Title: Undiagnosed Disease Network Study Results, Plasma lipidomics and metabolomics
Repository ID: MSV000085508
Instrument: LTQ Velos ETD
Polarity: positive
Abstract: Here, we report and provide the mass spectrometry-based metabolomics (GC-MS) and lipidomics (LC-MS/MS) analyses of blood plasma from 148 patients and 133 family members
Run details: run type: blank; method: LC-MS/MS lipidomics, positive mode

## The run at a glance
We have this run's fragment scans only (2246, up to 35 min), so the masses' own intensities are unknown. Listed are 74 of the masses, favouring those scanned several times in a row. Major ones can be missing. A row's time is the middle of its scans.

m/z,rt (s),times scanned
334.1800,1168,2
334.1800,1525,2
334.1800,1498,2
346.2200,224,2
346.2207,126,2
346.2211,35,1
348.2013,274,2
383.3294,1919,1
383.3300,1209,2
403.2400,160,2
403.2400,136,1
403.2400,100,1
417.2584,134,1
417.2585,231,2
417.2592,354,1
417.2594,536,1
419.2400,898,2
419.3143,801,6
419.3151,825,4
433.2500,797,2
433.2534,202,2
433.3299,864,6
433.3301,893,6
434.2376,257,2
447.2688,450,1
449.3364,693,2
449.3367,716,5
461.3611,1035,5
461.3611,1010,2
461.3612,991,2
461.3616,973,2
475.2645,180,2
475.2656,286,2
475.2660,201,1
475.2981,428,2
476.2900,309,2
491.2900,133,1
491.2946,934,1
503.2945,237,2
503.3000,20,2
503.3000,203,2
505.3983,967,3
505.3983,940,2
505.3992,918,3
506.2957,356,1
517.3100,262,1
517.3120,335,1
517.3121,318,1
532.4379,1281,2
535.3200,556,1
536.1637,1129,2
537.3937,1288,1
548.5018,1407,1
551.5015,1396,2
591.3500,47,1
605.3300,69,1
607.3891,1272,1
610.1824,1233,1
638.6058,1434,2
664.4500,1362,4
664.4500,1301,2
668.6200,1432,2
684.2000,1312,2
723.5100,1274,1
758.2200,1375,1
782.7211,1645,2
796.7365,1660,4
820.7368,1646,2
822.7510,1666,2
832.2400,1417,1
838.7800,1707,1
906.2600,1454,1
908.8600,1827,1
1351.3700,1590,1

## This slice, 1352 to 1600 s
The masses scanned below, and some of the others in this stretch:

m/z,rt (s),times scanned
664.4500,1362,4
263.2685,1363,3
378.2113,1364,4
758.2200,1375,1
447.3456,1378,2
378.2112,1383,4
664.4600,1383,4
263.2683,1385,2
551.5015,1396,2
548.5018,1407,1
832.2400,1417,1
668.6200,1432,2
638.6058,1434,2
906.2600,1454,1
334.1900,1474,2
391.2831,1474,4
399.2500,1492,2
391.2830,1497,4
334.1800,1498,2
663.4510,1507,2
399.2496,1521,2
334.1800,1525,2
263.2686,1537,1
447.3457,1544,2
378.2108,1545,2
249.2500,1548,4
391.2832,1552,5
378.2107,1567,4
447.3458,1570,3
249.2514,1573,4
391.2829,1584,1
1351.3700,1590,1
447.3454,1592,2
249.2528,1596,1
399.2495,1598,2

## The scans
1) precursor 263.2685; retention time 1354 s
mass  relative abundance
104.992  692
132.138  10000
Ion formula probably C14H35N2O2+. Confidence 0.74.
Annotated peaks:
- 132.138 = C7H18NO+

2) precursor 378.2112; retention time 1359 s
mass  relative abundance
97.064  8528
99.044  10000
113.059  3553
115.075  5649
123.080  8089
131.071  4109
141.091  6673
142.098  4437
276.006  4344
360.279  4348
Ion formula probably C17H32NO8+. A better scan would help confirm this. Confidence 0.78.
Annotated peaks:
- 141.091 = C8H13O2+
- 131.071 = C6H11O3+
- 123.080 = C8H11O+
- 115.075 = C6H11O2+
- 113.059 = C6H9O2+
- 99.044 = C5H7O2+
- 97.064 = C6H9O+

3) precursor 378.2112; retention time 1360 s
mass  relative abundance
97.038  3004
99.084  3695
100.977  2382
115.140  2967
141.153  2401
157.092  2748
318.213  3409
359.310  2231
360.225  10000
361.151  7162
Ion formula probably C17H32NO8+. A better scan would help confirm this.

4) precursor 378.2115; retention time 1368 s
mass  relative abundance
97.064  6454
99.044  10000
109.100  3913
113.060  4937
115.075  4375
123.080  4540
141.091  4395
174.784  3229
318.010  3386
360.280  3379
Ion formula probably C17H32NO8+. A better scan would help confirm this. Confidence 0.78.
Annotated peaks:
- 141.091 = C8H13O2+
- 123.080 = C8H11O+
- 115.075 = C6H11O2+
- 113.060 = C6H9O2+
- 109.100 = C8H13+
- 99.044 = C5H7O2+
- 97.064 = C6H9O+

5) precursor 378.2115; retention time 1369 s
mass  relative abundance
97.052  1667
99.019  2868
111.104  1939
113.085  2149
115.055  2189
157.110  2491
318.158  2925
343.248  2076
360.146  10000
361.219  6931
Ion formula probably C17H32NO8+. A better scan would help confirm this.

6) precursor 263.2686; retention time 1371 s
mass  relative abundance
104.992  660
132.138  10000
Ion formula probably C14H35N2O2+. Confidence 0.74.
Annotated peaks:
- 132.138 = C7H18NO+

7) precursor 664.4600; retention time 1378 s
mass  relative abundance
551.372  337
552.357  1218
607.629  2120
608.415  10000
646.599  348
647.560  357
Ion formula probably C42H64O4P+. The selected precursor is its M+1 isotope peak. Confidence 0.59.

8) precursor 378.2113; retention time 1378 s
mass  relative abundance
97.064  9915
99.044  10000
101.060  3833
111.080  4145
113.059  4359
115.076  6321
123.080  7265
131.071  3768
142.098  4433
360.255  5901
Ion formula probably C17H32NO8+. This spectrum alone may not be enough to confirm it. Confidence 0.55.
Annotated peaks:
- 131.071 = C6H11O3+
- 123.080 = C8H11O+
- 115.076 = C6H11O2+
- 113.059 = C6H9O2+
- 111.080 = C7H11O+
- 101.060 = C5H9O2+
- 99.044 = C5H7O2+
- 97.064 = C6H9O+

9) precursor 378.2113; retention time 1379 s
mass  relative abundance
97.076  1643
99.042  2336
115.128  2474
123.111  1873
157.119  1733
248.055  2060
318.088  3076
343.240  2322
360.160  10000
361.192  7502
Fragments with one fitting formula: 97.076 C5H9N2+.

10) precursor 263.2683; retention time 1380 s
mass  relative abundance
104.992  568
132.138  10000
Ion formula probably C14H35N2O2+. Confidence 0.74.
Annotated peaks:
- 132.138 = C7H18NO+

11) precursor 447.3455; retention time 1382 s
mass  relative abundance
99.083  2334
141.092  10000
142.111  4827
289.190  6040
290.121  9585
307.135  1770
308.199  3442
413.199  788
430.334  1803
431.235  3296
Ion formula probably C28H47O4+. Some main peaks are unassigned, so the spectrum may be mixed.

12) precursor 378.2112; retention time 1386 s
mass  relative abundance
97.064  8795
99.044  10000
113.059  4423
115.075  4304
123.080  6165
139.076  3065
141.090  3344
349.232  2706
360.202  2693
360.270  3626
Losses from the precursor: H2O to 360.202. Ranked ion formulas (unconfirmed): C17H32NO8+ 0.88. The first would be C17H31NO8 as [M+H]+. Assuming C17H32NO8+: assigned ions: 360.202 C17H30NO7+, 141.090 C8H13O2+, 139.076 C8H11O2+, 123.080 C8H11O+, 115.075 C6H11O2+, 113.059 C6H9O2+, 99.044 C5H7O2+, 97.064 C6H9O+.

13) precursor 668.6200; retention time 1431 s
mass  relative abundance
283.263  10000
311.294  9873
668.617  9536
Ion formula probably C41H82NO5+.
Annotated peaks:
- 668.617 = C41H82NO5+ (precursor)
- 311.294 = C20H39O2+
- 283.263 = C18H35O2+

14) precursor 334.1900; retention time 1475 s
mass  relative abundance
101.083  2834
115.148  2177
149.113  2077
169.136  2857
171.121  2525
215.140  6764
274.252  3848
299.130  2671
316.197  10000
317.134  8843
Fragments with one fitting formula: 115.148 C8H19+.

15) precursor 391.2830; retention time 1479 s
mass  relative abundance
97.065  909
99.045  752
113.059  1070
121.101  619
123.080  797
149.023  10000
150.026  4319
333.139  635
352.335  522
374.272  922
The ion is C24H39O4+. Confidence 0.93. Likely class: Benzene and substituted derivatives.
Annotated peaks:
- 149.023 = C8H5O3+
- 123.080 = C8H11O+
- 121.101 = C9H13+
- 113.059 = C6H9O2+
- 99.045 = C5H7O2+
- 97.065 = C6H9O+

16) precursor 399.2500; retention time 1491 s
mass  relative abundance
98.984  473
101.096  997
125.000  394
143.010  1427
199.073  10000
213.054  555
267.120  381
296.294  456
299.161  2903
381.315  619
Formula C18H39O7P, ion [M+H]+. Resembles Tri(butoxyethyl)phosphate (CCCCOCCOP(=O)(OCCOCCCC)OCCOCCCC) but not peak for peak; possibly an isomer. Compound class: Organic phosphoric acids and derivatives.
Annotated peaks:
- 299.161 = C12H28O6P+
- 199.073 = C6H16O5P+
- 143.010 = C2H8O5P+
- 125.000 = C2H6O4P+
- 101.096 = C6H13O+
- 98.984 = H4O4P+

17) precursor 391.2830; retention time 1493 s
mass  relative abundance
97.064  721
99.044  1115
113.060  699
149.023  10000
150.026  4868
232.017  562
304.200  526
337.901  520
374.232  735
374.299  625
The ion is C24H39O4+. Confidence 0.94. Likely class: Benzene and substituted derivatives.
Annotated peaks:
- 149.023 = C8H5O3+
- 113.060 = C6H9O2+
- 99.044 = C5H7O2+
- 97.064 = C6H9O+
Ranked candidates for C24H38O4 [M+H]+:
- 0.04 Di-n-2-propylpentylphthalate, CCCC(CCC)COC(=O)c1ccccc1C(=O)OCC(CCC)CCC
- 0.04 Dioctyl Phthalate, CCCCCCCCOC(=O)c1ccccc1C(=O)OCCCCCCCC
- 0.03 Diisooctyl phthalate, CC(C)CCCCCOC(=O)c1ccccc1C(=O)OCCCCCC(C)C
- 0.89 not listed

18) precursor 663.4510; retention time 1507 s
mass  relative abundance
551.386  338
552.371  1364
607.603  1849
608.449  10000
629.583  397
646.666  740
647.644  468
Ion formula probably C42H64O4P+. A better scan would help confirm this. Some main peaks are unassigned, so the spectrum may be mixed.

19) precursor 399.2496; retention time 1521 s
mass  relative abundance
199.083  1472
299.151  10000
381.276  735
The ion is C18H40O7P+. A better scan would help confirm this. Some main peaks are unassigned, so the spectrum may be mixed.

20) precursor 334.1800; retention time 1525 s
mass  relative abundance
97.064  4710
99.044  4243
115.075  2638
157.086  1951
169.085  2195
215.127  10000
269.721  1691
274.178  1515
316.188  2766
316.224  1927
Ranked ion formulas (unconfirmed): C14H28N3O4S+ 0.10.

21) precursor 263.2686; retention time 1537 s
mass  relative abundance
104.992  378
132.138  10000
Ion formula probably C14H35N2O2+. Confidence 0.74.
Annotated peaks:
- 132.138 = C7H18NO+

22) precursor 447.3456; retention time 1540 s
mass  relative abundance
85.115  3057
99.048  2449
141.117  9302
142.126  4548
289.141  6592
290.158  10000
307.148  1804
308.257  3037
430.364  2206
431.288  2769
Ion formula probably C28H47O4+. A better scan would help confirm this. Some main peaks are unassigned, so the spectrum may be mixed.

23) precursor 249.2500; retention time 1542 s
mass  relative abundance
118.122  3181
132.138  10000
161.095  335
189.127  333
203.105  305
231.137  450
No annotation.

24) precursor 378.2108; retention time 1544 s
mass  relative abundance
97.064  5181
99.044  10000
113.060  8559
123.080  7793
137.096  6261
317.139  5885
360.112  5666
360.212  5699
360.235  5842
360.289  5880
Ion formula probably C17H32NO8+. A better scan would help confirm this.

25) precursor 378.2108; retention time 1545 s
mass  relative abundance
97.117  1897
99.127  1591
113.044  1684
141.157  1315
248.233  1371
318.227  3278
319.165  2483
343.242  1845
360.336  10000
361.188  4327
Ion formula probably C17H32NO8+. A better scan would help confirm this.

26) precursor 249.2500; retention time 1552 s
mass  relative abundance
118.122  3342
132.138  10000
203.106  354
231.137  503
Unassigned.

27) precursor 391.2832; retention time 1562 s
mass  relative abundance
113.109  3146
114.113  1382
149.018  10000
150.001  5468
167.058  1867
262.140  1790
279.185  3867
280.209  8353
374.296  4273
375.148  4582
Ion formula probably C24H39O4+. Some main peaks are unassigned, so the spectrum may be mixed.

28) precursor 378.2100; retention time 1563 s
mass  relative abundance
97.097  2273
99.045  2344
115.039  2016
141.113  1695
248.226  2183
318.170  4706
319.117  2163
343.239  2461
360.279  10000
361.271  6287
Fragments with one fitting formula: 115.039 C5H7O3+.

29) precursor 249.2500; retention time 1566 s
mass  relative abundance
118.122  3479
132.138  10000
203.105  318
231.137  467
Not annotated.

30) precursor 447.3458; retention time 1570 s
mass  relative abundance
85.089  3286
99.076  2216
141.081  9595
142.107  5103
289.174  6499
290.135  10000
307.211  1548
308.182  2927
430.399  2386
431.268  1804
Ion formula probably C28H47O4+. Some main peaks are unassigned, so the spectrum may be mixed.

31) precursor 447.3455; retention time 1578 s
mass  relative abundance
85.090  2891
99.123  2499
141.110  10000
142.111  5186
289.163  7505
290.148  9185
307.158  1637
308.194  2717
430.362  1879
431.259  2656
Ion formula probably C28H47O4+. A better scan would help confirm this. Some main peaks are unassigned, so the spectrum may be mixed.

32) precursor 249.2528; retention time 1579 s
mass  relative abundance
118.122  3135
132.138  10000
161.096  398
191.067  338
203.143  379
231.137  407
Fragments with one fitting formula: 132.138 C7H18NO+, 118.122 C6H16NO+.

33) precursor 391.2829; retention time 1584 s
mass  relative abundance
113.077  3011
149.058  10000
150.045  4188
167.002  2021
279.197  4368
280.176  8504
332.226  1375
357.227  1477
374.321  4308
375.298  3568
Ion formula probably C24H39O4+.

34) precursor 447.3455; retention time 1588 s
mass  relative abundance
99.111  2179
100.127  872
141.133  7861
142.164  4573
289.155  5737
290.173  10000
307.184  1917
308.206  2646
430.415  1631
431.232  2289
Ion formula probably C28H47O4+. A better scan would help confirm this. Some main peaks are unassigned, so the spectrum may be mixed.

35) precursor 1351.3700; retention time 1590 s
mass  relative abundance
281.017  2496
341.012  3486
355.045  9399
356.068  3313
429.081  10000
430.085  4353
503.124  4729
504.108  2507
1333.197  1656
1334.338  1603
Reads as siloxane background ion. A better scan would help confirm this. Confidence 0.93.

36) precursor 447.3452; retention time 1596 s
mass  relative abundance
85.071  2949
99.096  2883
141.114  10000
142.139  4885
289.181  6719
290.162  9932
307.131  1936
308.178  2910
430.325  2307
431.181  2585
Ion formula probably C28H47O4+. Some main peaks are unassigned, so the spectrum may be mixed.

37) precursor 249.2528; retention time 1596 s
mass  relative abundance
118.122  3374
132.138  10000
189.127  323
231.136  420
Fragments with one fitting formula: 132.138 C7H18NO+, 118.122 C6H16NO+.

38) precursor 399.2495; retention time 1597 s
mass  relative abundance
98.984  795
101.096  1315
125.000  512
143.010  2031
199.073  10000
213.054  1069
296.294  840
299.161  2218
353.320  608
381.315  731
[M+H]+ of C18H39O7P. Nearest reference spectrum Tri(butoxyethyl)phosphate, CCCCOCCOP(=O)(OCCOCCCC)OCCOCCCC; the fit is partial, so an isomer is as likely. Compound class: Organic acids and derivatives / Organic phosphoric acids and derivatives.
Annotated peaks:
- 299.161 = C12H28O6P+
- 199.073 = C6H16O5P+
- 143.010 = C2H8O5P+
- 125.000 = C2H6O4P+
- 101.096 = C6H13O+
- 98.984 = H4O4P+

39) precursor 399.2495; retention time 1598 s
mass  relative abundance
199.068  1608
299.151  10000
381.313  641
The ion is C18H40O7P+. A better scan would help confirm this. Some main peaks are unassigned, so the spectrum may be mixed.

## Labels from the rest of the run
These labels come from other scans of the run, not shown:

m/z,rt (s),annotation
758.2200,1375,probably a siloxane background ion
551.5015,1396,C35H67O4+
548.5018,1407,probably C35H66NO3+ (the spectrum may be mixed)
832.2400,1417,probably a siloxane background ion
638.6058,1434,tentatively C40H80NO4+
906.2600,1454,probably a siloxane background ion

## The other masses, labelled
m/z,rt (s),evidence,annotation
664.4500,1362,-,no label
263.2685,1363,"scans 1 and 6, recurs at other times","tentatively C14H35N2O2+ (perhaps background, or a peak's tail)"
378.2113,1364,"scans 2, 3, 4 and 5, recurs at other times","tentatively C17H32NO8+ (perhaps background, or a peak's tail)"
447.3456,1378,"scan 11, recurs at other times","tentatively C28H47O4+ (the spectrum may be mixed) (perhaps background, or a peak's tail)"
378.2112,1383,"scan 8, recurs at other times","tentatively C17H32NO8+ (perhaps background, or a peak's tail)"
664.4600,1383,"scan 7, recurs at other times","perhaps an isotope peak of C42H64O4P+ (perhaps background, or a peak's tail)"
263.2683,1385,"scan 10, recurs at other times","tentatively C14H35N2O2+ (perhaps background, or a peak's tail)"
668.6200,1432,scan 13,tentatively C41H82NO5+
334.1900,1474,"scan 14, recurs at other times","no label (perhaps background, or a peak's tail)"
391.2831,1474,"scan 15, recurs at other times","C24H39O4+ (perhaps background, or a peak's tail)"
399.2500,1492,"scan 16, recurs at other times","tentatively Tri(butoxyethyl)phosphate or an isomer, C18H39O7P [M+H]+, usually a lab contaminant (perhaps background, or a peak's tail)"
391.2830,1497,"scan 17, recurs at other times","C24H39O4+ (perhaps background, or a peak's tail)"
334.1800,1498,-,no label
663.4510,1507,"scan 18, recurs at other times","tentatively C42H64O4P+ (the spectrum may be mixed) (perhaps background, or a peak's tail)"
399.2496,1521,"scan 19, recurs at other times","probably C18H40O7P+ (the spectrum may be mixed) (perhaps background, or a peak's tail)"
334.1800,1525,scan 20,no label
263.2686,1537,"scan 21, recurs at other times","tentatively C14H35N2O2+ (perhaps background, or a peak's tail)"
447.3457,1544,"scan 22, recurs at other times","tentatively C28H47O4+ (the spectrum may be mixed) (perhaps background, or a peak's tail)"
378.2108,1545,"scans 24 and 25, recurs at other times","tentatively C17H32NO8+ (perhaps background, or a peak's tail)"
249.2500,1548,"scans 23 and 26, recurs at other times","no label (perhaps background, or a peak's tail)"
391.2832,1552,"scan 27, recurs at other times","tentatively C24H39O4+ (the spectrum may be mixed) (perhaps background, or a peak's tail)"
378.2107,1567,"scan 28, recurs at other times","no label (perhaps background, or a peak's tail)"
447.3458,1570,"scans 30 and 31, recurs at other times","tentatively C28H47O4+ (the spectrum may be mixed) (perhaps background, or a peak's tail)"
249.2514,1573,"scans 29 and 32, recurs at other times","no label (perhaps background, or a peak's tail)"
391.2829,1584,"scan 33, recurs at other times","tentatively C24H39O4+ (perhaps background, or a peak's tail)"
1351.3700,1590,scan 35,probably a siloxane background ion
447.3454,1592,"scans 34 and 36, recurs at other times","tentatively C28H47O4+ (the spectrum may be mixed) (perhaps background, or a peak's tail)"
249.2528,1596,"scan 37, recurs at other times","no label (perhaps background, or a peak's tail)"
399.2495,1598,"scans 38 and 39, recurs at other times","tentatively Tri(butoxyethyl)phosphate or an isomer, C18H39O7P [M+H]+, usually a lab contaminant (perhaps background, or a peak's tail)"